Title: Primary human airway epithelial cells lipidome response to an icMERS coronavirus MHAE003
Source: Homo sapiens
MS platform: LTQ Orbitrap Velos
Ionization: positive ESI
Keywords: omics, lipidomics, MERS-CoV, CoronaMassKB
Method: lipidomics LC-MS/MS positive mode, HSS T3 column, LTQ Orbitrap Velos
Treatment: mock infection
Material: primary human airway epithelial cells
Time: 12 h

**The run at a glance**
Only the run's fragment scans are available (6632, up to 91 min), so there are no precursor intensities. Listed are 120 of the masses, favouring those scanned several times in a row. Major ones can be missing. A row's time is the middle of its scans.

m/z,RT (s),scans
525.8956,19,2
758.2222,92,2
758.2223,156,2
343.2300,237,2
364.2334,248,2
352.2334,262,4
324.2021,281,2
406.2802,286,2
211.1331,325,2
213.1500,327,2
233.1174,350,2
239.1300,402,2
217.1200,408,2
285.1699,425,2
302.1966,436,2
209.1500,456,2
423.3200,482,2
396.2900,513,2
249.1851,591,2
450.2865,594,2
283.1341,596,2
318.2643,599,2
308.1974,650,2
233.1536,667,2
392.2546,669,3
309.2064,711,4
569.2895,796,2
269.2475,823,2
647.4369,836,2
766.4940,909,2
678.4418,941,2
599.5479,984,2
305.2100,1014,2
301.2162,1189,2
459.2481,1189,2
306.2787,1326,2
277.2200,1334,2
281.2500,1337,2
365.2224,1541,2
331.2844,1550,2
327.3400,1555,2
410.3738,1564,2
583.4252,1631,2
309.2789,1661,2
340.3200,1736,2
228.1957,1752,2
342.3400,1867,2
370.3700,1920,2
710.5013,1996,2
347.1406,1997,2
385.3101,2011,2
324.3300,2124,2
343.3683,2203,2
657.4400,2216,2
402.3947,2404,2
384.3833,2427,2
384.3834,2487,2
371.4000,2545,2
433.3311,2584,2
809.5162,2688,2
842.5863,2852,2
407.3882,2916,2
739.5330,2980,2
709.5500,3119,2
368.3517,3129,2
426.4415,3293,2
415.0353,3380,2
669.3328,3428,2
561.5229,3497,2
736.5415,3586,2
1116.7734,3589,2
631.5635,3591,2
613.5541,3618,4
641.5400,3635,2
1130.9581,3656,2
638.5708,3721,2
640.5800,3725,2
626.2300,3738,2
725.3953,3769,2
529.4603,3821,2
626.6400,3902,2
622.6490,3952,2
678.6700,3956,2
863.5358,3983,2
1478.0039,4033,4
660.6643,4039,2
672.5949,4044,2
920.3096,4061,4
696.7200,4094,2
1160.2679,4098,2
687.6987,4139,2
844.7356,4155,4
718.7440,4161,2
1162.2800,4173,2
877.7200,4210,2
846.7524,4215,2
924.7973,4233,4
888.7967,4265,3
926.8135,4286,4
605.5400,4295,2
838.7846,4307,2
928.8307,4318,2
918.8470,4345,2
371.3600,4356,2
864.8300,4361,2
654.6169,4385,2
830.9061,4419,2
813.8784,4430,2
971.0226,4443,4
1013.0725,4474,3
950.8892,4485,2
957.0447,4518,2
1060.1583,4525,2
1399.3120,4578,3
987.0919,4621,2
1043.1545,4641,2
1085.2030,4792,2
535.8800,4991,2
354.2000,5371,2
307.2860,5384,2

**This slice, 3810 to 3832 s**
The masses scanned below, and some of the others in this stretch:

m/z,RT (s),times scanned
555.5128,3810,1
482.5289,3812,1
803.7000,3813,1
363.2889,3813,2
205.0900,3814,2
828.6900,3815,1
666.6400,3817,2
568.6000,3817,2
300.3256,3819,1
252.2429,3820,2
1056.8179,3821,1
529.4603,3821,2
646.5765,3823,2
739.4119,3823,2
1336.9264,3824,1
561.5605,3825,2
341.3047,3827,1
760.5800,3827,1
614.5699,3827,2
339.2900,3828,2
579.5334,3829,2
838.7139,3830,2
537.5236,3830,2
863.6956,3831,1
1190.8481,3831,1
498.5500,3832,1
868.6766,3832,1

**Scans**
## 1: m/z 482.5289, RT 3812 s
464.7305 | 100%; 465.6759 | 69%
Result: Reads as inorganic or metal-containing ion. (p = 0.80)

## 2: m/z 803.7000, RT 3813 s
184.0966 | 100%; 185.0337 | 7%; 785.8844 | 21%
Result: Likely formula C46H95N2O6P ([M+H]+, ion C46H96N2O6P+). This scan alone may not settle the call. (p = 0.76).
Annotated peaks: 184.0966 C9H14NO3+

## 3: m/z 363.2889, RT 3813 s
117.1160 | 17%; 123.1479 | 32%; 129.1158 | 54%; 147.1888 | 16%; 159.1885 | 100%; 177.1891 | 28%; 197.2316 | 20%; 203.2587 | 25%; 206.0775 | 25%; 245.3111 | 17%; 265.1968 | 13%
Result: The ion is C23H39O3+. This scan alone may not settle the call. Some main peaks are unassigned, so the spectrum may be mixed.

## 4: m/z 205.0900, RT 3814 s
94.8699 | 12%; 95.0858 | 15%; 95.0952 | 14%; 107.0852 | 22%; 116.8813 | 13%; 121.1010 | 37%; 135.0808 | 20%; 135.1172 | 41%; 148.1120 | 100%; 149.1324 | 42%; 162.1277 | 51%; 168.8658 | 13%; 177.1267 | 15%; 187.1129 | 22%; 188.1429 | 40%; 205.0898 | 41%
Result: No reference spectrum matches. No confident formula. Low-mass fragments fit 95.0858 C7H11+.

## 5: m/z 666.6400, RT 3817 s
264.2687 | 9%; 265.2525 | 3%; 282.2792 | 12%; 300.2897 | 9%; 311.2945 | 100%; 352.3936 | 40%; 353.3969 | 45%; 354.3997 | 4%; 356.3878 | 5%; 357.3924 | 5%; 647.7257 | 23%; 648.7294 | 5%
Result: Likely formula C42H83NO4 ([M+H]+, ion C42H84NO4+). This scan alone may not settle the call. (p = 0.80).
Annotated peaks: 264.2687 C18H34N+; 282.2792 C18H36NO+; 300.2897 C18H38NO2+; 311.2945 C20H39O2+; 352.3936 C24H50N+; 356.3878 C23H50NO+

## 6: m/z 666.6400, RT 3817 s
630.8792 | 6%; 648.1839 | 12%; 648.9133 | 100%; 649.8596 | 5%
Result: Ion formula probably C42H84NO4+. This scan alone may not settle the call.

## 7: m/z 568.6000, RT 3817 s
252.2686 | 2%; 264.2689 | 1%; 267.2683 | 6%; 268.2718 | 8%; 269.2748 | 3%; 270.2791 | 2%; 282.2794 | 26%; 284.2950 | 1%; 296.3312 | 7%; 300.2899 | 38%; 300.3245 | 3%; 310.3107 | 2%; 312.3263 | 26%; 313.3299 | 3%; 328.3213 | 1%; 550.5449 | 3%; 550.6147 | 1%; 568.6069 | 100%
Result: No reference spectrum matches. Ranked ion formulas (unconfirmed): C37H78NO2+ 0.39.

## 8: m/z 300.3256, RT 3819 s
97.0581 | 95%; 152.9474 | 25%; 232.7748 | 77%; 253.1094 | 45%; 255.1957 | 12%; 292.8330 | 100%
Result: Ion formula probably C19H42NO+. This scan alone may not settle the call. Some main peaks are unassigned, so the spectrum may be mixed.

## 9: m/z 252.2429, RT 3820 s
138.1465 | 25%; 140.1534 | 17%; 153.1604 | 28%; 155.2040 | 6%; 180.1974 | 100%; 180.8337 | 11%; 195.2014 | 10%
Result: The ion is C15H30N3+. This scan alone may not settle the call. Some main peaks are unassigned, so the spectrum may be mixed.

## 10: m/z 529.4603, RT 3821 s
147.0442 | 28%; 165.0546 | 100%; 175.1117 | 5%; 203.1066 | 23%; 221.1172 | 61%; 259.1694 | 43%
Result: [M+H]+ of C35H60O3; a weak lead is CCCCCCCCCCCCCCCCCCOC(=O)C=Cc1cc(C(C)(C)C)c(O)c(C(C)(C)C)c1 or something close to it. (p = 0.70). Class: Fatty Acyls.
Annotated peaks: 147.0442 C9H7O2+; 165.0546 C9H9O3+; 175.1117 C12H15O+; 203.1066 C13H15O2+; 221.1172 C13H17O3+; 259.1694 C17H23O2+

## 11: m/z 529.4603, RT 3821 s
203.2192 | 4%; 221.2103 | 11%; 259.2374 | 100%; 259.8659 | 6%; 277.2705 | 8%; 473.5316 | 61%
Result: The ion is C35H61O3+. This scan alone may not settle the call. Some main peaks are unassigned, so the spectrum may be mixed.

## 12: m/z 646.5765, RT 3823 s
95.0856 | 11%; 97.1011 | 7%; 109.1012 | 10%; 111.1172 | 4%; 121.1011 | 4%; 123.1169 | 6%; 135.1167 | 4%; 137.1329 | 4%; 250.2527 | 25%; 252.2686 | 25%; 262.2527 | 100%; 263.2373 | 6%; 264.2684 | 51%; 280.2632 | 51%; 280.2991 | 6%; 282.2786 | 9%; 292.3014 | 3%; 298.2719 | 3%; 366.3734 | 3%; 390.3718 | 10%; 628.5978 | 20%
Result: Reads as inorganic or metal-containing ion. This scan alone may not settle the call. (p = 0.78)

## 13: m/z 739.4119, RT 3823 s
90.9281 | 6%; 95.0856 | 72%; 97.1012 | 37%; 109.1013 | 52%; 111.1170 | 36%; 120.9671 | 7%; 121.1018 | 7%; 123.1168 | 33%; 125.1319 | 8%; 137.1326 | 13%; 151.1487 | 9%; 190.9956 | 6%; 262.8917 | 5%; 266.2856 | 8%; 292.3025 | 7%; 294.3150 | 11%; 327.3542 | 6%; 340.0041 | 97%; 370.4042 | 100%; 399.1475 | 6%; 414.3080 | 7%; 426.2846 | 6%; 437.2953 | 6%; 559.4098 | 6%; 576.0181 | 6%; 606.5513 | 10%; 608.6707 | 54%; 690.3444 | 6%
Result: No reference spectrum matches. No confident formula. Low-mass fragments fit 151.1487 C11H19+, 137.1326 C10H17+, 125.1319 C9H17+, 123.1168 C9H15+, 121.1018 C9H13+, 111.1170 C8H15+, 109.1013 C8H13+, 97.1012 C7H13+, 95.0856 C7H11+.

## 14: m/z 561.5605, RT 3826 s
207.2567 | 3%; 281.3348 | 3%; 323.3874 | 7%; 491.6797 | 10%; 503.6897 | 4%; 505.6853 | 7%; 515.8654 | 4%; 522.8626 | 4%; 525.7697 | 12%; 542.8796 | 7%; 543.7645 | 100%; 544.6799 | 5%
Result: Ion formula probably C38H73O2+. This scan alone may not settle the call. Some main peaks are unassigned, so the spectrum may be mixed.

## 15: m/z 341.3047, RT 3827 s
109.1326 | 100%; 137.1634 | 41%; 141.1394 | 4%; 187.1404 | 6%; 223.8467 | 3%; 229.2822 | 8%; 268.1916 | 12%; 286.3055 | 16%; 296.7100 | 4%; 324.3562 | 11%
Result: Ion formula probably C21H41O3+. This scan alone may not settle the call. Some main peaks are unassigned, so the spectrum may be mixed.

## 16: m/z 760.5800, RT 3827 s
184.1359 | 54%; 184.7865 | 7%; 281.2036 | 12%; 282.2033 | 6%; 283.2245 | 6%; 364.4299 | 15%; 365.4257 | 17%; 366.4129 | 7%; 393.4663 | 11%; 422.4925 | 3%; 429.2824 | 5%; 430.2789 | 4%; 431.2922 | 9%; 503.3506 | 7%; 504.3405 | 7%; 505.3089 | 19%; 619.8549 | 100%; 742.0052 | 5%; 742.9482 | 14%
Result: Ion formula probably C42H83NO8P+. Some main peaks are unassigned, so the spectrum may be mixed.

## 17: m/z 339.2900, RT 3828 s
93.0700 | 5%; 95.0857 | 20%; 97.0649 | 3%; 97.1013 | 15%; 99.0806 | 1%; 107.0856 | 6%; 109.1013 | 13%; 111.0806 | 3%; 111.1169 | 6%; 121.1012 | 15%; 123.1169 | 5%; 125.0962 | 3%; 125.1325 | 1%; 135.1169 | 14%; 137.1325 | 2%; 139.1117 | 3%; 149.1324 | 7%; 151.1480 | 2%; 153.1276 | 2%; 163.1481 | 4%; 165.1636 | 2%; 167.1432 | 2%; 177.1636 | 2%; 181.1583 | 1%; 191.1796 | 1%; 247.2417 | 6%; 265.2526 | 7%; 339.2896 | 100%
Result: Likely formula C21H40O4 ([M+H-H2O]+, ion C21H39O3+). (p = 0.84).
Annotated peaks: 93.0700 C7H9+; 95.0857 C7H11+; 97.0649 C6H9O+; 97.1013 C7H13+; 99.0806 C6H11O+; 107.0856 C8H11+; 109.1013 C8H13+; 111.0806 C7H11O+; 111.1169 C8H15+; 121.1012 C9H13+; 123.1169 C9H15+; 125.0962 C8H13O+; 125.1325 C9H17+; 135.1169 C10H15+; 137.1325 C10H17+; 139.1117 C9H15O+; 149.1324 C11H17+; 151.1480 C11H19+; 153.1276 C10H17O+; 163.1481 C12H19+; 165.1636 C12H21+; 167.1432 C11H19O+; 177.1636 C13H21+; 181.1583 C12H21O+; 191.1796 C14H23+; 247.2417 C18H31+ (loss of C3H8O3); 265.2526 C18H33O+ (loss of C3H6O2); 339.2896 C21H39O3+ precursor

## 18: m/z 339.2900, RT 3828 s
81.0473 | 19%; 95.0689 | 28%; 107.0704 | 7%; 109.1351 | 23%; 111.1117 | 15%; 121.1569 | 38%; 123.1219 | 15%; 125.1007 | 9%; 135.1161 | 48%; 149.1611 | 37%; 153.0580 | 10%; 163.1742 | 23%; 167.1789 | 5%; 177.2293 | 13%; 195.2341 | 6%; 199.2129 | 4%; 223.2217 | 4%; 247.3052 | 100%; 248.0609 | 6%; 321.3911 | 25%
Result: The ion is C21H39O3+. This scan alone may not settle the call.

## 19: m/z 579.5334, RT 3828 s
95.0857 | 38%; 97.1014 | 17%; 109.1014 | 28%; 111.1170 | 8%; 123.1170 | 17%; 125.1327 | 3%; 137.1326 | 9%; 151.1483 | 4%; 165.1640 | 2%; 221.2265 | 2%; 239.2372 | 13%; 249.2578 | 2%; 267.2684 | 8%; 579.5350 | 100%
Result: Ion formula probably C37H71O4+.
Annotated peaks: 95.0857 C7H11+; 97.1014 C7H13+; 109.1014 C8H13+; 111.1170 C8H15+; 123.1170 C9H15+; 125.1327 C9H17+; 137.1326 C10H17+; 151.1483 C11H19+; 165.1640 C12H21+; 221.2265 C16H29+; 239.2372 C16H31O+; 249.2578 C18H33+; 267.2684 C18H35O+; 579.5350 C37H71O4+ precursor

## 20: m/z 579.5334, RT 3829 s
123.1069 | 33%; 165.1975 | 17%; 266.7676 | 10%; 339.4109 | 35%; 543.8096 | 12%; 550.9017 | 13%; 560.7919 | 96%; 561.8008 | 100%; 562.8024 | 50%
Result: The ion is C37H71O4+. This scan alone may not settle the call.

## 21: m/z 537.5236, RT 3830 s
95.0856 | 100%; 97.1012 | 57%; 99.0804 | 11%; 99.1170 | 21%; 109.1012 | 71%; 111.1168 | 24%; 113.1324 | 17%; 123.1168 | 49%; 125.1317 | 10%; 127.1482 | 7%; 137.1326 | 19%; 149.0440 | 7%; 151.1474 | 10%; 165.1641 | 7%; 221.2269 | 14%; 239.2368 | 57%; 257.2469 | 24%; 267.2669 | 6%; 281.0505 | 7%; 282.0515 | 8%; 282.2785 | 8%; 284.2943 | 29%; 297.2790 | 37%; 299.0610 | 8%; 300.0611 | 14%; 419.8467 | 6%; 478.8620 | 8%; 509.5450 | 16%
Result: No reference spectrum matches. Ranked ion formulas (unconfirmed): C35H69O3+ 0.65. The first would be C35H68O3 as [M+H]+. Assuming C35H69O3+: fragment formulas: 297.2790 C19H37O2+, 267.2669 C18H35O+, 257.2469 C16H33O2+, 239.2368 C16H31O+, 221.2269 C16H29+, 165.1641 C12H21+, 151.1474 C11H19+, 137.1326 C10H17+, 127.1482 C9H19+, 125.1317 C9H17+, 123.1168 C9H15+, 113.1324 C8H17+, 111.1168 C8H15+, 109.1012 C8H13+, 99.1170 C7H15+, 99.0804 C6H11O+, 97.1012 C7H13+, 95.0856 C7H11+.

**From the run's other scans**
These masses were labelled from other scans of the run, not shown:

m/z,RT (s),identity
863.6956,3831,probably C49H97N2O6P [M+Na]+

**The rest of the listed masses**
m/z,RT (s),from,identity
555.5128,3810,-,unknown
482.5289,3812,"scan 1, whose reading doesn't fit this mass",unknown
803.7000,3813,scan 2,probably C46H95N2O6P [M+H]+
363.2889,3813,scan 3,probably C23H39O3+ (the spectrum may be mixed)
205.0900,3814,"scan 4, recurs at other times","unknown (perhaps background, or a peak's tail)"
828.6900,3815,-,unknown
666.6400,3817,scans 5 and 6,probably C42H83NO4 [M+H]+
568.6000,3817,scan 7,unknown
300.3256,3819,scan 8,tentatively C19H42NO+ (the spectrum may be mixed)
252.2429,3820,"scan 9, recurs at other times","probably C15H30N3+ (the spectrum may be mixed) (perhaps background, or a peak's tail)"
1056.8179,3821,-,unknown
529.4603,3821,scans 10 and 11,"tentatively CCCCCCCCCCCCCCCCCCOC(=O)C=Cc1cc(C(C)(C)C)c(O)c(C(C)(C)C)c1 or an isomer, C35H60O3 [M+H]+, usually a lab contaminant"
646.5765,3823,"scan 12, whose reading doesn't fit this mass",unknown
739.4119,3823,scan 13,unknown
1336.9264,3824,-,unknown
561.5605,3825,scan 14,tentatively C38H73O2+ (the spectrum may be mixed)
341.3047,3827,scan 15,tentatively C21H41O3+ (the spectrum may be mixed)
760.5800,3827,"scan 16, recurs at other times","tentatively C42H83NO8P+ (the spectrum may be mixed) (perhaps background, or a peak's tail)"
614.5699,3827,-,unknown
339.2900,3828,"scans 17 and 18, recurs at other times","probably C21H40O4 [M+H-H2O]+ (perhaps background, or a peak's tail)"
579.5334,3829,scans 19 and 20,tentatively C37H71O4+
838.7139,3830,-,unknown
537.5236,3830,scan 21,unknown
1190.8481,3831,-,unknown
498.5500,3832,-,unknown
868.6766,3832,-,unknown